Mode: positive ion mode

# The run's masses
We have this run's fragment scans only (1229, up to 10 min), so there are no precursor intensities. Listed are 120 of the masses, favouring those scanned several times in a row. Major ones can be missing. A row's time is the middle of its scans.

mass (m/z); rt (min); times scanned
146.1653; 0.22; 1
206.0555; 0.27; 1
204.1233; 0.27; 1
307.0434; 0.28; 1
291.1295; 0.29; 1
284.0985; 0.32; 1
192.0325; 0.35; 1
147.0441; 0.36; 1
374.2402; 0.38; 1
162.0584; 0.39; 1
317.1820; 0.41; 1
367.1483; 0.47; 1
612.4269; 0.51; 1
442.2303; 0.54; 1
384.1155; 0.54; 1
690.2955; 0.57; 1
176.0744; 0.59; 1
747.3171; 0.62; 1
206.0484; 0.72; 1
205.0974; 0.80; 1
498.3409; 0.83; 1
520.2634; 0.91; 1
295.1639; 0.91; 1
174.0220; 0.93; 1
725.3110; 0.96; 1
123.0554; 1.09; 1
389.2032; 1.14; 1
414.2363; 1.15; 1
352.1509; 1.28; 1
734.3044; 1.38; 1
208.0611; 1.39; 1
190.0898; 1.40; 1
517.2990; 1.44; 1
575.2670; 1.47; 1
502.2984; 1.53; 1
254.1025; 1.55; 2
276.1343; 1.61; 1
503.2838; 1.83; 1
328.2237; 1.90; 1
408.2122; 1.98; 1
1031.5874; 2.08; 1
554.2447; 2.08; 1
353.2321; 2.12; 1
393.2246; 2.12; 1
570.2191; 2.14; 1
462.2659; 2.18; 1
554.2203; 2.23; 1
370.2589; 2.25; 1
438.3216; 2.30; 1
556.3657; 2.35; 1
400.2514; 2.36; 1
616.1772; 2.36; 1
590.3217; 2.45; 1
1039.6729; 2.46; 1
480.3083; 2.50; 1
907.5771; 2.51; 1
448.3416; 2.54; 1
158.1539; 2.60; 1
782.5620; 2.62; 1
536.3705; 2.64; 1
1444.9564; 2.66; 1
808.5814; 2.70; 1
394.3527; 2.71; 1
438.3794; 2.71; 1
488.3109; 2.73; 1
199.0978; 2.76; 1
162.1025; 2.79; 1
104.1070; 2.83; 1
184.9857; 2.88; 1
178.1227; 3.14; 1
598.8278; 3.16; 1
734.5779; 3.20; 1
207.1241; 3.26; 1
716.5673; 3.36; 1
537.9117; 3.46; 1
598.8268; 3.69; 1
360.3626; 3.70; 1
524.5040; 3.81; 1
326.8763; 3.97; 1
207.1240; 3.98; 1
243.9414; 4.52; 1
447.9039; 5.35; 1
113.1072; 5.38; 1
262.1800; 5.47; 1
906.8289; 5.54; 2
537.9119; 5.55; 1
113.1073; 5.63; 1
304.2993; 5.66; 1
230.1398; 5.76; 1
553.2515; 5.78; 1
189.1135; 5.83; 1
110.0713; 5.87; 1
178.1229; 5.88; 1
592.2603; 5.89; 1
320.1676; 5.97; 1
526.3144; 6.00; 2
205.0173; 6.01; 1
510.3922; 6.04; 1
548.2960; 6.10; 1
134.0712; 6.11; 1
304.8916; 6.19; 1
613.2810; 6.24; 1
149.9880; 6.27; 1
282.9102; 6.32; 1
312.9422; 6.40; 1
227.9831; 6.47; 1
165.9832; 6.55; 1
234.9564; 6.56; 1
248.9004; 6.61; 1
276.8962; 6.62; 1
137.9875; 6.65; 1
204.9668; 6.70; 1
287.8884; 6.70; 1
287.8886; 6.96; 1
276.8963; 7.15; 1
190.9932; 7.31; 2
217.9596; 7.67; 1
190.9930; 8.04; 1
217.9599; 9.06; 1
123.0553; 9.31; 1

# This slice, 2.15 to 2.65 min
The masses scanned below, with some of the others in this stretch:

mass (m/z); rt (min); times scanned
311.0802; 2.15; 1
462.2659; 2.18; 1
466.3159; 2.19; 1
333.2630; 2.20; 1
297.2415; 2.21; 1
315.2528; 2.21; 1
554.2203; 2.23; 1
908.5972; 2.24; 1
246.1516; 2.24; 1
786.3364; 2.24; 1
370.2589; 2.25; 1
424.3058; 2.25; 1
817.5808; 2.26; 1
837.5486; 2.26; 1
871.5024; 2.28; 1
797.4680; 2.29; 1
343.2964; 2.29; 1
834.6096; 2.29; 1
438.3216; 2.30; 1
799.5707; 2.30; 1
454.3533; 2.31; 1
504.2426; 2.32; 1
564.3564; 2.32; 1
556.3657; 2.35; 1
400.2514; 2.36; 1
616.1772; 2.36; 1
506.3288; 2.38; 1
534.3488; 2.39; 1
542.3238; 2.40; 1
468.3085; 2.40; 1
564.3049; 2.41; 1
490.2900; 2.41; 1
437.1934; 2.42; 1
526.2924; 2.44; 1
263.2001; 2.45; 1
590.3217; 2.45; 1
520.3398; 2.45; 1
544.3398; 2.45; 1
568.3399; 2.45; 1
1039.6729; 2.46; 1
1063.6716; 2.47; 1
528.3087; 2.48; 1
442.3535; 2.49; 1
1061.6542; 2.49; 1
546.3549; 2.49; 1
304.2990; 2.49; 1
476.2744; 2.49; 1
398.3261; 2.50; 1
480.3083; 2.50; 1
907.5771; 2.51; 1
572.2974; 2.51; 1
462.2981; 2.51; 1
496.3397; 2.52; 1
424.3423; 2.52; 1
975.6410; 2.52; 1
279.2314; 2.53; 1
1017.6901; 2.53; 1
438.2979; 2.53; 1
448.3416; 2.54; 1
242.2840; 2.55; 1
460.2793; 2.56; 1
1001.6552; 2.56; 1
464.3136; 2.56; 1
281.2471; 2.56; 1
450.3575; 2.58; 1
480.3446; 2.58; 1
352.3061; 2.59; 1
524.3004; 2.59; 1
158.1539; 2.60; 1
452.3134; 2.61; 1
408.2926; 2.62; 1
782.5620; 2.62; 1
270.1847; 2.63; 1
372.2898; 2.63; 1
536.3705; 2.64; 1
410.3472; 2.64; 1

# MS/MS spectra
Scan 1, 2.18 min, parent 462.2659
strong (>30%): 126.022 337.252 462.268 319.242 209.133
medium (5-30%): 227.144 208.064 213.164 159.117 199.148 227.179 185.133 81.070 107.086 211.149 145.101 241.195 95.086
Best ion formula, uncertain: C26H40NO4S+. Confidence 0.64.
Annotated peaks:
- 462.268 C26H40NO4S+ (precursor)
- 337.252 C24H33O+ (C2H7NO3S lost)
- 319.242 C24H31+
- 241.195 C18H25+
- 227.179 C17H23+
- 227.144 C16H19O+
- 213.164 C16H21+
- 211.149 C16H19+
- 209.133 C16H17+
- 208.064 C7H14NO4S+
- 199.148 C15H19+
- 185.133 C14H17+
- 159.117 C12H15+
- 145.101 C11H13+
- 126.022 C2H8NO3S+
- 107.086 C8H11+
- 95.086 C7H11+
- 81.070 C6H9+

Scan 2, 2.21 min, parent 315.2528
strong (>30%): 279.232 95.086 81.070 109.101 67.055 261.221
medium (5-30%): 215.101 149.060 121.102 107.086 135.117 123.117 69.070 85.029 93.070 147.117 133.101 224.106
Tentatively the lipid FA 18:1;O2 (C18H34O4, [M+H]+). Confidence 0.53.
Annotated peaks:
- 279.232 C18H31O2+ (2 H2O lost)
- 261.221 C18H29O+ (3 H2O lost)
- 147.117 C11H15+
- 135.117 C10H15+
- 133.101 C10H13+
- 123.117 C9H15+ (C9H20O4 lost)
- 121.102 C9H13+
- 109.101 C8H13+
- 107.086 C8H11+
- 95.086 C7H11+
- 93.070 C7H9+
- 85.029 C4H5O2+
- 81.070 C6H9+
- 69.070 C5H9+
- 67.055 C5H7+

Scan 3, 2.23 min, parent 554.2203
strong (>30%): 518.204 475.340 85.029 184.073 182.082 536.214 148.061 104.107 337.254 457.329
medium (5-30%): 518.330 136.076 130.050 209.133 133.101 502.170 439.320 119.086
Small ions: 136.076 C8H10NO+, 133.101 C10H13+, 130.050 C5H8NO3+, 119.086 C9H11+, 104.107 C5H14NO+, 85.029 C4H5O2+. Commonly read as 104.107 (choline), though other structures fit. No confident formula. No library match.

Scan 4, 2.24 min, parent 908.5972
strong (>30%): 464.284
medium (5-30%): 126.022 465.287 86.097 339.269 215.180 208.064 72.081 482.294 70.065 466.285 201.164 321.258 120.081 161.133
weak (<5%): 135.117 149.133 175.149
Small ions: 161.133 C12H17+, 120.081 C8H10N+, 86.097 C5H12N+, 72.081 C4H10N+, 70.065 C4H8N+. Commonly read as 86.097 (leucine or isoleucine immonium), though other structures fit. No confident formula. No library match.

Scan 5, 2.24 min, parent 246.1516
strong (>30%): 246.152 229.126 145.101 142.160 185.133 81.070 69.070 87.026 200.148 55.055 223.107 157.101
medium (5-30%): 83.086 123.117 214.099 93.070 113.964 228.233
C12H24NO2S+; most likely C12H23NO2S as [M+H]+. No structure assigned. Confidence 0.72.
Annotated peaks:
- 246.152 C12H24NO2S+ (precursor)
- 229.126 C12H21O2S+ (NH3 lost)
- 200.148 C11H22NS+ (CH2O2 lost)
- 145.101 C11H13+
- 142.160 C9H20N+ (C3H4O2S lost)
- 123.117 C9H15+ (C3H9NO2S lost)
- 93.070 C7H9+
- 87.026 C4H7S+ (C8H17NO2 lost)
- 83.086 C6H11+ (C6H13NO2S lost)
- 81.070 C6H9+ (C6H15NO2S lost)
- 69.070 C5H9+ (C7H15NO2S lost)
- 55.055 C4H7+ (C8H17NO2S lost)

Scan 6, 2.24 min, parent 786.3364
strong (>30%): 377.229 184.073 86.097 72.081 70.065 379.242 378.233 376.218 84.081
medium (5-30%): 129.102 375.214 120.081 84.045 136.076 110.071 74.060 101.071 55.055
Small ions: 129.102 C6H13N2O+, 120.081 C8H10N+, 110.071 C5H8N3+, 101.071 C4H9N2O+, 86.097 C5H12N+, 84.081 C5H10N+, 84.045 C4H6NO+, 74.060 C3H8NO+, 72.081 C4H10N+, 70.065 C4H8N+, 55.055 C4H7+. Commonly read as 120.081 (phenylalanine immonium), 84.081 (lysine or pipecolate immonium), 84.045 (glutamate or glutamine fragment), though other structures fit. No confident formula. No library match.

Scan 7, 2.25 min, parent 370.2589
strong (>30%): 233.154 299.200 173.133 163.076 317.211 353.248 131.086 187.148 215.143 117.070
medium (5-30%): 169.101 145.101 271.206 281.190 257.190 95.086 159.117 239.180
The ion is C20H36NO5+. Confidence 1.00. Likely class: Fatty Acyls.
Annotated peaks:
- 317.211 C20H29O3+ (2 H2O + NH3 lost)
- 299.200 C20H27O2+
- 281.190 C20H25O+
- 271.206 C19H27O+
- 257.190 C18H25O+
- 239.180 C18H23+
- 187.148 C14H19+
- 173.133 C13H17+
- 169.101 C13H13+
- 163.076 C10H11O2+
- 159.117 C12H15+
- 145.101 C11H13+
- 131.086 C10H11+
- 117.070 C9H9+
- 95.086 C7H11+

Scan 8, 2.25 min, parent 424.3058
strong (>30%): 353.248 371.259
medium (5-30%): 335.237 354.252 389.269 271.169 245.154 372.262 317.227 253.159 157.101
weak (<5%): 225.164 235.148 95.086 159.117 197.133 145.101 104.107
[M+NH4]+ of C24H38O5; probably CC(CCC(=O)O)C1CCC2C3C(=O)C(O)C4CC(O)CCC4(C)C3CCC12C or a near isomer. Confidence 0.72. Likely class: Steroids and steroid derivatives.
Annotated peaks:
- 389.269 C24H37O4+ (H2O + NH3 lost)
- 371.259 C24H35O3+ (2 H2O + NH3 lost)
- 353.248 C24H33O2+
- 335.237 C24H31O+
- 225.164 C17H21+
- 197.133 C15H17+
- 159.117 C12H15+
- 157.101 C12H13+
- 145.101 C11H13+
- 95.086 C7H11+
Ranked candidates for C24H38O5 [M+NH4]+:
- CC(CCC(=O)O)C1CCC2C3C(=O)C(O)C4CC(O)CCC4(C)C3CCC12C: 0.14
- none of these: 0.86

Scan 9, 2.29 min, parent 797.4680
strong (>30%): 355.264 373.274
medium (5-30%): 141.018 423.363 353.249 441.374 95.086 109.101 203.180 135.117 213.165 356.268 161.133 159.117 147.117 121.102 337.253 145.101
Best ion formula, uncertain: C42H69O14+. Confidence 0.84.
Annotated peaks:
- 441.374 C30H49O2+
- 423.363 C30H47O+
- 373.274 C24H37O3+
- 355.264 C24H35O2+
- 353.249 C24H33O2+
- 337.253 C24H33O+
- 213.165 C16H21+
- 203.180 C15H23+
- 161.133 C12H17+
- 159.117 C12H15+
- 147.117 C11H15+
- 145.101 C11H13+
- 141.018 C6H5O4+
- 135.117 C10H15+
- 121.102 C9H13+
- 109.101 C8H13+
- 95.086 C7H11+

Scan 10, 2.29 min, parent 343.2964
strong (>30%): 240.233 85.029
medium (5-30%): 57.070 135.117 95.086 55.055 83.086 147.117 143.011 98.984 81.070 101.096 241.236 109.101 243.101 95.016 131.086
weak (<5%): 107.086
[M]+ of C19H39N2O3; probably Lauramidopropyl betaine, CCCCCCCCCCCC(=O)NCCC[N+](C)(C)CC(=O)[O-] or a near isomer. Confidence 0.89. Likely class: Carboxylic acids and derivatives.
Annotated peaks:
- 240.233 C15H30NO+ (C4H9NO2 lost)
- 147.117 C11H15+
- 135.117 C10H15+
- 131.086 C10H11+
- 109.101 C8H13+
- 107.086 C8H11+
- 101.096 C6H13O+
- 95.086 C7H11+
- 85.029 C4H5O2+
- 83.086 C6H11+
- 81.070 C6H9+
- 57.070 C4H9+
- 55.055 C4H7+

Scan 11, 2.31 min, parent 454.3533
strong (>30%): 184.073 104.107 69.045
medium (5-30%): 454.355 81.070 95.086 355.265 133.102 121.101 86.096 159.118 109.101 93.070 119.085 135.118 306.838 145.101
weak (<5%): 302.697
Small ions: 145.101 C11H13+, 133.102 C10H13+, 121.101 C9H13+, 119.085 C9H11+, 109.101 C8H13+, 104.107 C5H14NO+, 95.086 C7H11+, 93.070 C7H9+, 86.096 C5H12N+, 81.070 C6H9+, 69.045 C3H5N2+. Commonly read as 104.107 (choline), though other structures fit. No confident formula. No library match.

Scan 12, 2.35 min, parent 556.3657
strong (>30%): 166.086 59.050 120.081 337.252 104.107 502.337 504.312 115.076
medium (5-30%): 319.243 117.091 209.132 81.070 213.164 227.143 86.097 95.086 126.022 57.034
Small ions: 120.081 C8H10N+, 117.091 C6H13O2+, 115.076 C6H11O2+, 104.107 C5H14NO+, 95.086 C7H11+, 86.097 C5H12N+, 81.070 C6H9+, 59.050 C3H7O+, 57.034 C3H5O+. Commonly read as 120.081 (phenylalanine immonium), 104.107 (choline), though other structures fit. Tentative formulas, best first: C33H50NO6+, score 0.16. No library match.

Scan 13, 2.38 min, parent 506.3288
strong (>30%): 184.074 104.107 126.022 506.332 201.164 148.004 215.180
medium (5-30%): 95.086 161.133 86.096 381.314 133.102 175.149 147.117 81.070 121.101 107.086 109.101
The ion is best explained as C29H48NO4S+.
Annotated peaks:
- 506.332 C29H48NO4S+ (precursor)
- 215.180 C16H23+
- 201.164 C15H21+
- 175.149 C13H19+
- 161.133 C12H17+
- 147.117 C11H15+
- 133.102 C10H13+
- 126.022 C2H8NO3S+
- 121.101 C9H13+
- 109.101 C8H13+
- 107.086 C8H11+
- 104.107 C5H14NO+
- 95.086 C7H11+
- 86.096 C5H12N+
- 81.070 C6H9+

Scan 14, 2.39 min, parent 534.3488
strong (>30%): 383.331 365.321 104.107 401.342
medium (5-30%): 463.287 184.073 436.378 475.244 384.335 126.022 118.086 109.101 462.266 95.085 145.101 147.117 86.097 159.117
Small ions: 159.117 C12H15+, 147.117 C11H15+, 145.101 C11H13+, 118.086 C5H12NO2+, 109.101 C8H13+, 104.107 C5H14NO+, 95.085 C7H11+, 86.097 C5H12N+. Commonly read as 104.107 (choline), though other structures fit. No confident formula. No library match.

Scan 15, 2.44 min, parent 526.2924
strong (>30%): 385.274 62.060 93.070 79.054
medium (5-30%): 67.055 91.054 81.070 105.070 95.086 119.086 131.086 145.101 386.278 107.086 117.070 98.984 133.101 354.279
The ion is C27H45NO7P+. Confidence 1.00. Likely class: Glycerophospholipids.
Annotated peaks:
- 385.274 C25H37O3+ (C2H8NO4P lost)
- 354.279 C24H36NO+ (C3H9O6P lost)
- 145.101 C11H13+
- 133.101 C10H13+
- 131.086 C10H11+
- 119.086 C9H11+
- 117.070 C9H9+
- 107.086 C8H11+
- 105.070 C8H9+
- 98.984 H4O4P+
- 95.086 C7H11+
- 93.070 C7H9+
- 91.054 C7H7+
- 81.070 C6H9+
- 79.054 C6H7+
- 67.055 C5H7+
- 62.060 C2H8NO+

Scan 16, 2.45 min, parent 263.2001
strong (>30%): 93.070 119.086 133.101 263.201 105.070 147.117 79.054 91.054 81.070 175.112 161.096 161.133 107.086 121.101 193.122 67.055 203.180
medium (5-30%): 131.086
Tentatively the lipid FA 17:3;O (C17H28O3, [M+H-H2O]+). Confidence 0.69.
Annotated peaks:
- 263.201 C17H27O2+ (precursor)
- 203.180 C15H23+ (C2H4O2 lost)
- 193.122 C12H17O2+ (C5H10 lost)
- 175.112 C12H15O+ (C5H12O lost)
- 161.133 C12H17+ (C5H10O2 lost)
- 161.096 C11H13O+ (C6H14O lost)
- 147.117 C11H15+ (C6H12O2 lost)
- 133.101 C10H13+ (C7H14O2 lost)
- 131.086 C10H11+ (C7H16O2 lost)
- 121.101 C9H13+ (C8H14O2 lost)
- 119.086 C9H11+ (C8H16O2 lost)
- 107.086 C8H11+ (C9H16O2 lost)
- 105.070 C8H9+ (C9H18O2 lost)
- 93.070 C7H9+ (C10H18O2 lost)
- 91.054 C7H7+ (C10H20O2 lost)
- 81.070 C6H9+ (C11H18O2 lost)
- 79.054 C6H7+ (C11H20O2 lost)
- 67.055 C5H7+ (C12H20O2 lost)

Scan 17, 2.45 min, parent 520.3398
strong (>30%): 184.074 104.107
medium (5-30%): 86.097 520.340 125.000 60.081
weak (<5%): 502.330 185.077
Fragments are those of a lysophosphatidylcholine. Mass fits LPC 18:2, C26H50NO7P, as [M+H]+.
Annotated peaks:
- 520.340 C26H51NO7P+ (precursor)
- 184.074 C5H15NO4P+
- 125.000 C2H6O4P+
- 104.107 C5H14NO+
- 86.097 C5H12N+
- 60.081 C3H10N+

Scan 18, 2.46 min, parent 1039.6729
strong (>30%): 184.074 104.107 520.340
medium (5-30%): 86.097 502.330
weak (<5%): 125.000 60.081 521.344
Appears at about the same time as scan 17, and the two masses fit one molecule, C26H50NO7P, as [M+H]+ there and [2M+H]+ here. So this ion is probably C52H101N2O14P2+.
Annotated peaks:
- 502.330 C26H49NO6P+
- 184.074 C5H15NO4P+
- 125.000 C2H6O4P+
- 104.107 C5H14NO+
- 86.097 C5H12N+

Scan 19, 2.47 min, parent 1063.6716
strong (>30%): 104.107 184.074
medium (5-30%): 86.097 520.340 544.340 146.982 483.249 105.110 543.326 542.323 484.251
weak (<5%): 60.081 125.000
Small ions: 104.107 C5H14NO+, 86.097 C5H12N+. Commonly read as 104.107 (choline), though other structures fit. No confident formula. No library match.

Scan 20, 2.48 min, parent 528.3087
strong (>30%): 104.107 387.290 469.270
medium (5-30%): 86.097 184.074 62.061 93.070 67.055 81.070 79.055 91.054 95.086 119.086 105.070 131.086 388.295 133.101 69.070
Best ion formula, uncertain: C27H47NO7P+. Confidence 0.65.
Annotated peaks:
- 469.270 C25H42O6P+ (C2H5NO lost)
- 387.290 C25H39O3+ (C2H8NO4P lost)
- 184.074 C5H15NO4P+
- 133.101 C10H13+
- 131.086 C10H11+
- 119.086 C9H11+
- 105.070 C8H9+
- 104.107 C5H14NO+
- 95.086 C7H11+
- 93.070 C7H9+
- 91.054 C7H7+
- 86.097 C5H12N+
- 81.070 C6H9+
- 79.055 C6H7+
- 69.070 C5H9+
- 67.055 C5H7+
- 62.061 C2H8NO+

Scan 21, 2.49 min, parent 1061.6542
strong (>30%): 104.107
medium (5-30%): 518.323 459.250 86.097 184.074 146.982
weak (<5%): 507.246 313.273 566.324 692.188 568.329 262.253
Best ion formula, uncertain: C52H100N2NaO14P2+. Confidence 0.58.
Annotated peaks:
- 146.982 C2H5NaO4P+
- 104.107 C5H14NO+
- 86.097 C5H12N+

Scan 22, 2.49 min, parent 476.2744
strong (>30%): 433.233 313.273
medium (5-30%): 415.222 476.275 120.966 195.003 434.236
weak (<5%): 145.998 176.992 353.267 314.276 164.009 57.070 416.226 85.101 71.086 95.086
LPE 16:0, C21H44NO7P, [M+Na]+ (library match). The spectrum gives chain length, not branching or attachment site. Compound class: lysophosphatidylethanolamine.
Annotated peaks:
- 476.275 C21H44NNaO7P+ (precursor)
- 433.233 C19H39NaO7P+ (C2H5N lost)
- 415.222 C19H37NaO6P+ (C2H7NO lost)
- 353.267 C19H38NaO4+ (C2H6NO3P lost)
- 313.273 C19H37O3+ (C2H7NNaO4P lost)
- 195.003 C3H9NaO6P+
- 176.992 C3H7NaO5P+
- 164.009 C2H8NNaO4P+
- 145.998 C2H6NNaO3P+
- 95.086 C7H11+
- 85.101 C6H13+
- 71.086 C5H11+
- 57.070 C4H9+

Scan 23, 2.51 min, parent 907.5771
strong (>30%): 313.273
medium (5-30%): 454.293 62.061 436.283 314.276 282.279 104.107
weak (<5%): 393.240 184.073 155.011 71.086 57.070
Comes out with scan 22, and the two masses fit one molecule, C21H44NO7P, as [M+Na]+ there and [2M+H]+ here. The ion is then C42H89N2O14P2+.
Annotated peaks:
- 454.293 C21H45NO7P+
- 313.273 C19H37O3+
- 282.279 C18H36NO+
- 104.107 C5H14NO+
- 62.061 C2H8NO+

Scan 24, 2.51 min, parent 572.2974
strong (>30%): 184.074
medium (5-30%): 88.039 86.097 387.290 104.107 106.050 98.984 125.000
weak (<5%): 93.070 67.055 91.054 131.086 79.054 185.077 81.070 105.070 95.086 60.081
Tentatively the lipid LPS 22:5 (C28H46NO9P, [M+H]+). Confidence 0.65.
Annotated peaks:
- 387.290 C25H39O3+ (C3H8NO6P lost)
- 184.074 C5H15NO4P+
- 125.000 C2H6O4P+
- 106.050 C3H8NO3+
- 104.107 C5H14NO+
- 98.984 H4O4P+
- 93.070 C7H9+
- 88.039 C3H6NO2+
- 86.097 C5H12N+

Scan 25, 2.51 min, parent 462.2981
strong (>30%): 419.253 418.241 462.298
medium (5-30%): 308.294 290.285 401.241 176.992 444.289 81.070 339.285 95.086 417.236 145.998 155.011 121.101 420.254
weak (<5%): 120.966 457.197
The ion is C25H45KNO4+. This ion alone may not settle the call.

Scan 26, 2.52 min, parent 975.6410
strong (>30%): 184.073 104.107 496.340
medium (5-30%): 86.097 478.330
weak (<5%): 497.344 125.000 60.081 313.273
Small ions: 104.107 C5H14NO+, 86.097 C5H12N+. Commonly read as 104.107 (choline), though other structures fit. No confident formula. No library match.

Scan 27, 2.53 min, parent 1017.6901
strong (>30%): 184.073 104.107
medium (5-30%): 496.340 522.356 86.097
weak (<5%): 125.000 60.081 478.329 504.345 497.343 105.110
Small ions: 104.107 C5H14NO+, 86.097 C5H12N+. Commonly read as 104.107 (choline), though other structures fit. No confident formula. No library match.

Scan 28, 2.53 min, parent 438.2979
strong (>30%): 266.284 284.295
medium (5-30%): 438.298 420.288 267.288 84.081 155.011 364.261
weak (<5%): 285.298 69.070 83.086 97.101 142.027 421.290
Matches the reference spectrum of LPE O-16:1: C21H44NO6P, ion [M+H]+. Belongs to ether lysophosphatidylethanolamine.
Annotated peaks:
- 438.298 C21H45NO6P+ (precursor)
- 420.288 C21H43NO5P+ (H2O lost)
- 364.261 C18H39NO4P+ (C3H6O2 lost)
- 284.295 C18H38NO+ (C3H7O5P lost)
- 266.284 C18H36N+ (C3H9O6P lost)
- 155.011 C3H8O5P+
- 142.027 C2H9NO4P+
- 97.101 C7H13+
- 84.081 C5H10N+
- 83.086 C6H11+

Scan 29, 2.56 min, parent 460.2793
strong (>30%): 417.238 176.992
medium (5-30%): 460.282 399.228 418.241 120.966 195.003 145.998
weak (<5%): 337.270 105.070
Elutes with scan 28, and together they fit one molecule, C21H44NO6P, as [M+H]+ there and [M+Na]+ here. Tentatively the lipid LPE O-16:1 (C21H44NO6P, [M+Na]+). Confidence 0.54.
Annotated peaks:
- 460.282 C21H44NNaO6P+ (precursor)
- 417.238 C19H39NaO6P+ (C2H5N lost)
- 399.228 C19H37NaO5P+ (C2H7NO lost)
- 195.003 C3H9NaO6P+
- 176.992 C3H7NaO5P+
- 145.998 C2H6NNaO3P+

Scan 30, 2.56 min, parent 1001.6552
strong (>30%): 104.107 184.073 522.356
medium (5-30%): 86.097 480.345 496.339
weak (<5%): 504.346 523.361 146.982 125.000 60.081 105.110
Small ions: 104.107 C5H14NO+, 86.097 C5H12N+. Commonly read as 104.107 (choline), though other structures fit. No confident formula. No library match.

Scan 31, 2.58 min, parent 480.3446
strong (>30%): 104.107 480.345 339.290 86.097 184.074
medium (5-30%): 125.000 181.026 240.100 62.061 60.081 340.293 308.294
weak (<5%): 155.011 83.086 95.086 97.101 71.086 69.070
C24H51NO6P+; most likely C24H50NO6P as [M+H]+. No structure assigned. Confidence 0.93. Likely class: Glycerophospholipids.
Annotated peaks:
- 480.345 C24H51NO6P+ (precursor)
- 339.290 C21H39O3+
- 308.294 C20H38NO+
- 240.100 C8H19NO5P+
- 184.074 C5H15NO4P+
- 181.026 C5H10O5P+
- 155.011 C3H8O5P+
- 125.000 C2H6O4P+
- 104.107 C5H14NO+
- 97.101 C7H13+
- 95.086 C7H11+
- 86.097 C5H12N+
- 83.086 C6H11+
- 62.061 C2H8NO+
- 60.081 C3H10N+

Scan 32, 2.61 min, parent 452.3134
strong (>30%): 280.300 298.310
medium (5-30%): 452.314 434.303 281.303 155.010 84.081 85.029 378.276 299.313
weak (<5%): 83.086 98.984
Tentatively the lipid LPE O-17:1 (C22H46NO6P, [M+H]+). Confidence 0.64.
Annotated peaks:
- 452.314 C22H47NO6P+ (precursor)
- 434.303 C22H45NO5P+ (H2O lost)
- 378.276 C19H41NO4P+ (C3H6O2 lost)
- 298.310 C19H40NO+ (C3H7O5P lost)
- 280.300 C19H38N+ (C3H9O6P lost)
- 155.010 C3H8O5P+
- 85.029 C4H5O2+
- 84.081 C5H10N+

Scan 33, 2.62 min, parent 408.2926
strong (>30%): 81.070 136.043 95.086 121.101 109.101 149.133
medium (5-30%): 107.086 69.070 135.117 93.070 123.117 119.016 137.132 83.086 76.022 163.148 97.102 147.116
C24H42NO2S+; most likely C24H41NO2S as [M+H]+. No structure assigned. Confidence 0.98. Likely class: Prenol lipids.
Annotated peaks:
- 163.148 C12H19+
- 149.133 C11H17+
- 147.116 C11H15+
- 137.132 C10H17+
- 136.043 C4H10NO2S+
- 135.117 C10H15+
- 123.117 C9H15+
- 121.101 C9H13+
- 119.016 C4H7O2S+
- 109.101 C8H13+
- 107.086 C8H11+
- 97.102 C7H13+
- 95.086 C7H11+
- 93.070 C7H9+
- 83.086 C6H11+
- 81.070 C6H9+
- 76.022 C2H6NS+
- 69.070 C5H9+
Ranked candidates for C24H41NO2S [M+H]+:
- COC(=O)C(N)CSCC=C(C)CCC=C(C)CCC=C(C)CCC=C(C)C: 0.37
- COC(=O)C(CS)NCC=C(C)CCC=C(C)CCC=C(C)CCC=C(C)C: 0.04
- COC(=O)C(N)CSC(C=C(C)CCC=C(C)C)CC=C(C)CCC=C(C)C: 0.03
- none of these: 0.56

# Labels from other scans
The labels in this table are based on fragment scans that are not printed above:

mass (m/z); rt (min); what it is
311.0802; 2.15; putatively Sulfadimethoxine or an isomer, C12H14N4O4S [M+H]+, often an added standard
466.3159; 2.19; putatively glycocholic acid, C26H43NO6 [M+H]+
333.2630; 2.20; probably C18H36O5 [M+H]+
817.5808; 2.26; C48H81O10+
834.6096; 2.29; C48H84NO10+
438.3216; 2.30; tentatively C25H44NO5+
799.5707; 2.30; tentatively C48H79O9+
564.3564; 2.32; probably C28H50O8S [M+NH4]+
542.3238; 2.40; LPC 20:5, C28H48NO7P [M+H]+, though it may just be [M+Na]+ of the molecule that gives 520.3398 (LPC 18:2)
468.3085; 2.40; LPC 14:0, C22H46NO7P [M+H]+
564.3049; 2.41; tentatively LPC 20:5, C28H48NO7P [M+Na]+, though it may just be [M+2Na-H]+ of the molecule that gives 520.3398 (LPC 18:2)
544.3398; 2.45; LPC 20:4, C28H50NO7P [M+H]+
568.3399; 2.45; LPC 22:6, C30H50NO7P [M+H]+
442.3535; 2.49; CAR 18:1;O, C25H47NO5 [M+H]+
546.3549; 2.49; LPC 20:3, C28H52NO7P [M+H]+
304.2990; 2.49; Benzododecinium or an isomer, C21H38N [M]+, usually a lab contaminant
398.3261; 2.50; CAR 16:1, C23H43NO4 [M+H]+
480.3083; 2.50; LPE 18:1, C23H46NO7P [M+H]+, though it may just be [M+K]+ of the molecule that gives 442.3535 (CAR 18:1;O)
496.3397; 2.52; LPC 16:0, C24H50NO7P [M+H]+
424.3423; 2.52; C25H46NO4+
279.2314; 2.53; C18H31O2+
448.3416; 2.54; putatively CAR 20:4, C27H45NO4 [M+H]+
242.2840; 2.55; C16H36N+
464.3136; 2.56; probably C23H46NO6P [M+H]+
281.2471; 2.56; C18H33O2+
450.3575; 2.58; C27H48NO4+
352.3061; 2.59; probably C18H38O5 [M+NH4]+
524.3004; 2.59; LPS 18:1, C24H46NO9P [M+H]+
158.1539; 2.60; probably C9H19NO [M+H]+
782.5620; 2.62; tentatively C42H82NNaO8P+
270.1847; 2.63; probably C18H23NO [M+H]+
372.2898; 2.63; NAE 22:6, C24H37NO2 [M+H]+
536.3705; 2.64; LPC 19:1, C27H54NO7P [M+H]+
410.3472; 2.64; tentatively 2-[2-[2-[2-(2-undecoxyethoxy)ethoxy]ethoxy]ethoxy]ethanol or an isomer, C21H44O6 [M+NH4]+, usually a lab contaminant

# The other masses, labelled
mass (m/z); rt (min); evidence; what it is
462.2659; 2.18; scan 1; tentatively C26H40NO4S+
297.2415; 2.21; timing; probably [M+H-H2O]+ of the molecule that gives 315.2528 (tentatively FA 18:1;O2)
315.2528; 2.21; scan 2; tentatively FA 18:1;O2, C18H34O4 [M+H]+
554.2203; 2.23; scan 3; unassigned
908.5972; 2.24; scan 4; unassigned
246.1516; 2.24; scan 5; probably C12H23NO2S [M+H]+
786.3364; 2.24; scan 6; unassigned
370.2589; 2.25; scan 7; C20H36NO5+
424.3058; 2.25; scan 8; likely CC(CCC(=O)O)C1CCC2C3C(=O)C(O)C4CC(O)CCC4(C)C3CCC12C or an isomer, C24H38O5 [M+NH4]+
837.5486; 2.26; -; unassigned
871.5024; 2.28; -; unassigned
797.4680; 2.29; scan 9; tentatively C42H69O14+
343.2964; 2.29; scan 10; likely Lauramidopropyl betaine or an isomer, C19H39N2O3 [M]+, usually a lab contaminant
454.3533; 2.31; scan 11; unassigned
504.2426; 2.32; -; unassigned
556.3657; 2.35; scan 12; unassigned
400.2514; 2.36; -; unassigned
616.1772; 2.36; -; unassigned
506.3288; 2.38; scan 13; C29H48NO4S+
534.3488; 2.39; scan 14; unassigned
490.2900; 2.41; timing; probably [M+Na]+ of the molecule that gives 468.3085 (LPC 14:0)
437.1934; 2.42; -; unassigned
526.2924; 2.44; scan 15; C27H45NO7P+
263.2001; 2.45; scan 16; tentatively FA 17:3;O, C17H28O3 [M+H-H2O]+
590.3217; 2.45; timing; probably [M+Na]+ of the molecule that gives 568.3399 (LPC 22:6)
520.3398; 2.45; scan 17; LPC 18:2, C26H50NO7P [M+H]+
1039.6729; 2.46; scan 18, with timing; probably [2M+H]+ of the molecule that gives 520.3398 (LPC 18:2)
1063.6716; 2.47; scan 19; unassigned
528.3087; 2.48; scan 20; tentatively C27H47NO7P+
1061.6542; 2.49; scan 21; tentatively C52H100N2NaO14P2+
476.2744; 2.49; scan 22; putatively LPE 16:0, C21H44NO7P [M+Na]+
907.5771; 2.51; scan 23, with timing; probably [2M+H]+ of the molecule that gives 476.2744 (putatively LPE 16:0)
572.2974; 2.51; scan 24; tentatively LPS 22:5, C28H46NO9P [M+H]+
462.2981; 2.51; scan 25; probably C25H45KNO4+
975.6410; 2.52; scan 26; unassigned
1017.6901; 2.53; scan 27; unassigned
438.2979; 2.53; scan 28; putatively LPE O-16:1, C21H44NO6P [M+H]+
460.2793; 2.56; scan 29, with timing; probably [M+Na]+ of the molecule that gives 438.2979 (putatively LPE O-16:1)
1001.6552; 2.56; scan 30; unassigned
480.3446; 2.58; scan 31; probably C24H50NO6P [M+H]+
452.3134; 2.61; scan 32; tentatively LPE O-17:1, C22H46NO6P [M+H]+
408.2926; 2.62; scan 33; probably C24H41NO2S [M+H]+

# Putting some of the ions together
- At 2.21 min, 2 masses probably come from one molecule, tentatively FA 18:1;O2 (C18H34O4): 315.2528 [M+H]+ and 297.2415 [M+H-H2O]+.
- At 2.40 min, 2 masses probably come from one molecule, LPC 14:0 (C22H46NO7P): 468.3085 [M+H]+ and 490.2900 [M+Na]+.
- At 2.45 min, 2 masses probably come from one molecule, LPC 18:2 (C26H50NO7P): 520.3398 [M+H]+ and 1039.6729 [2M+H]+.
- At 2.45 min, 2 masses probably come from one molecule, LPC 22:6 (C30H50NO7P): 568.3399 [M+H]+ and 590.3217 [M+Na]+.
- At 2.49 min, 2 masses probably come from one molecule, putatively LPE 16:0 (C21H44NO7P): 476.2744 [M+Na]+ and 907.5771 [2M+H]+.
- At 2.53 min, 2 masses probably come from one molecule, putatively LPE O-16:1 (C21H44NO6P): 438.2979 [M+H]+ and 460.2793 [M+Na]+.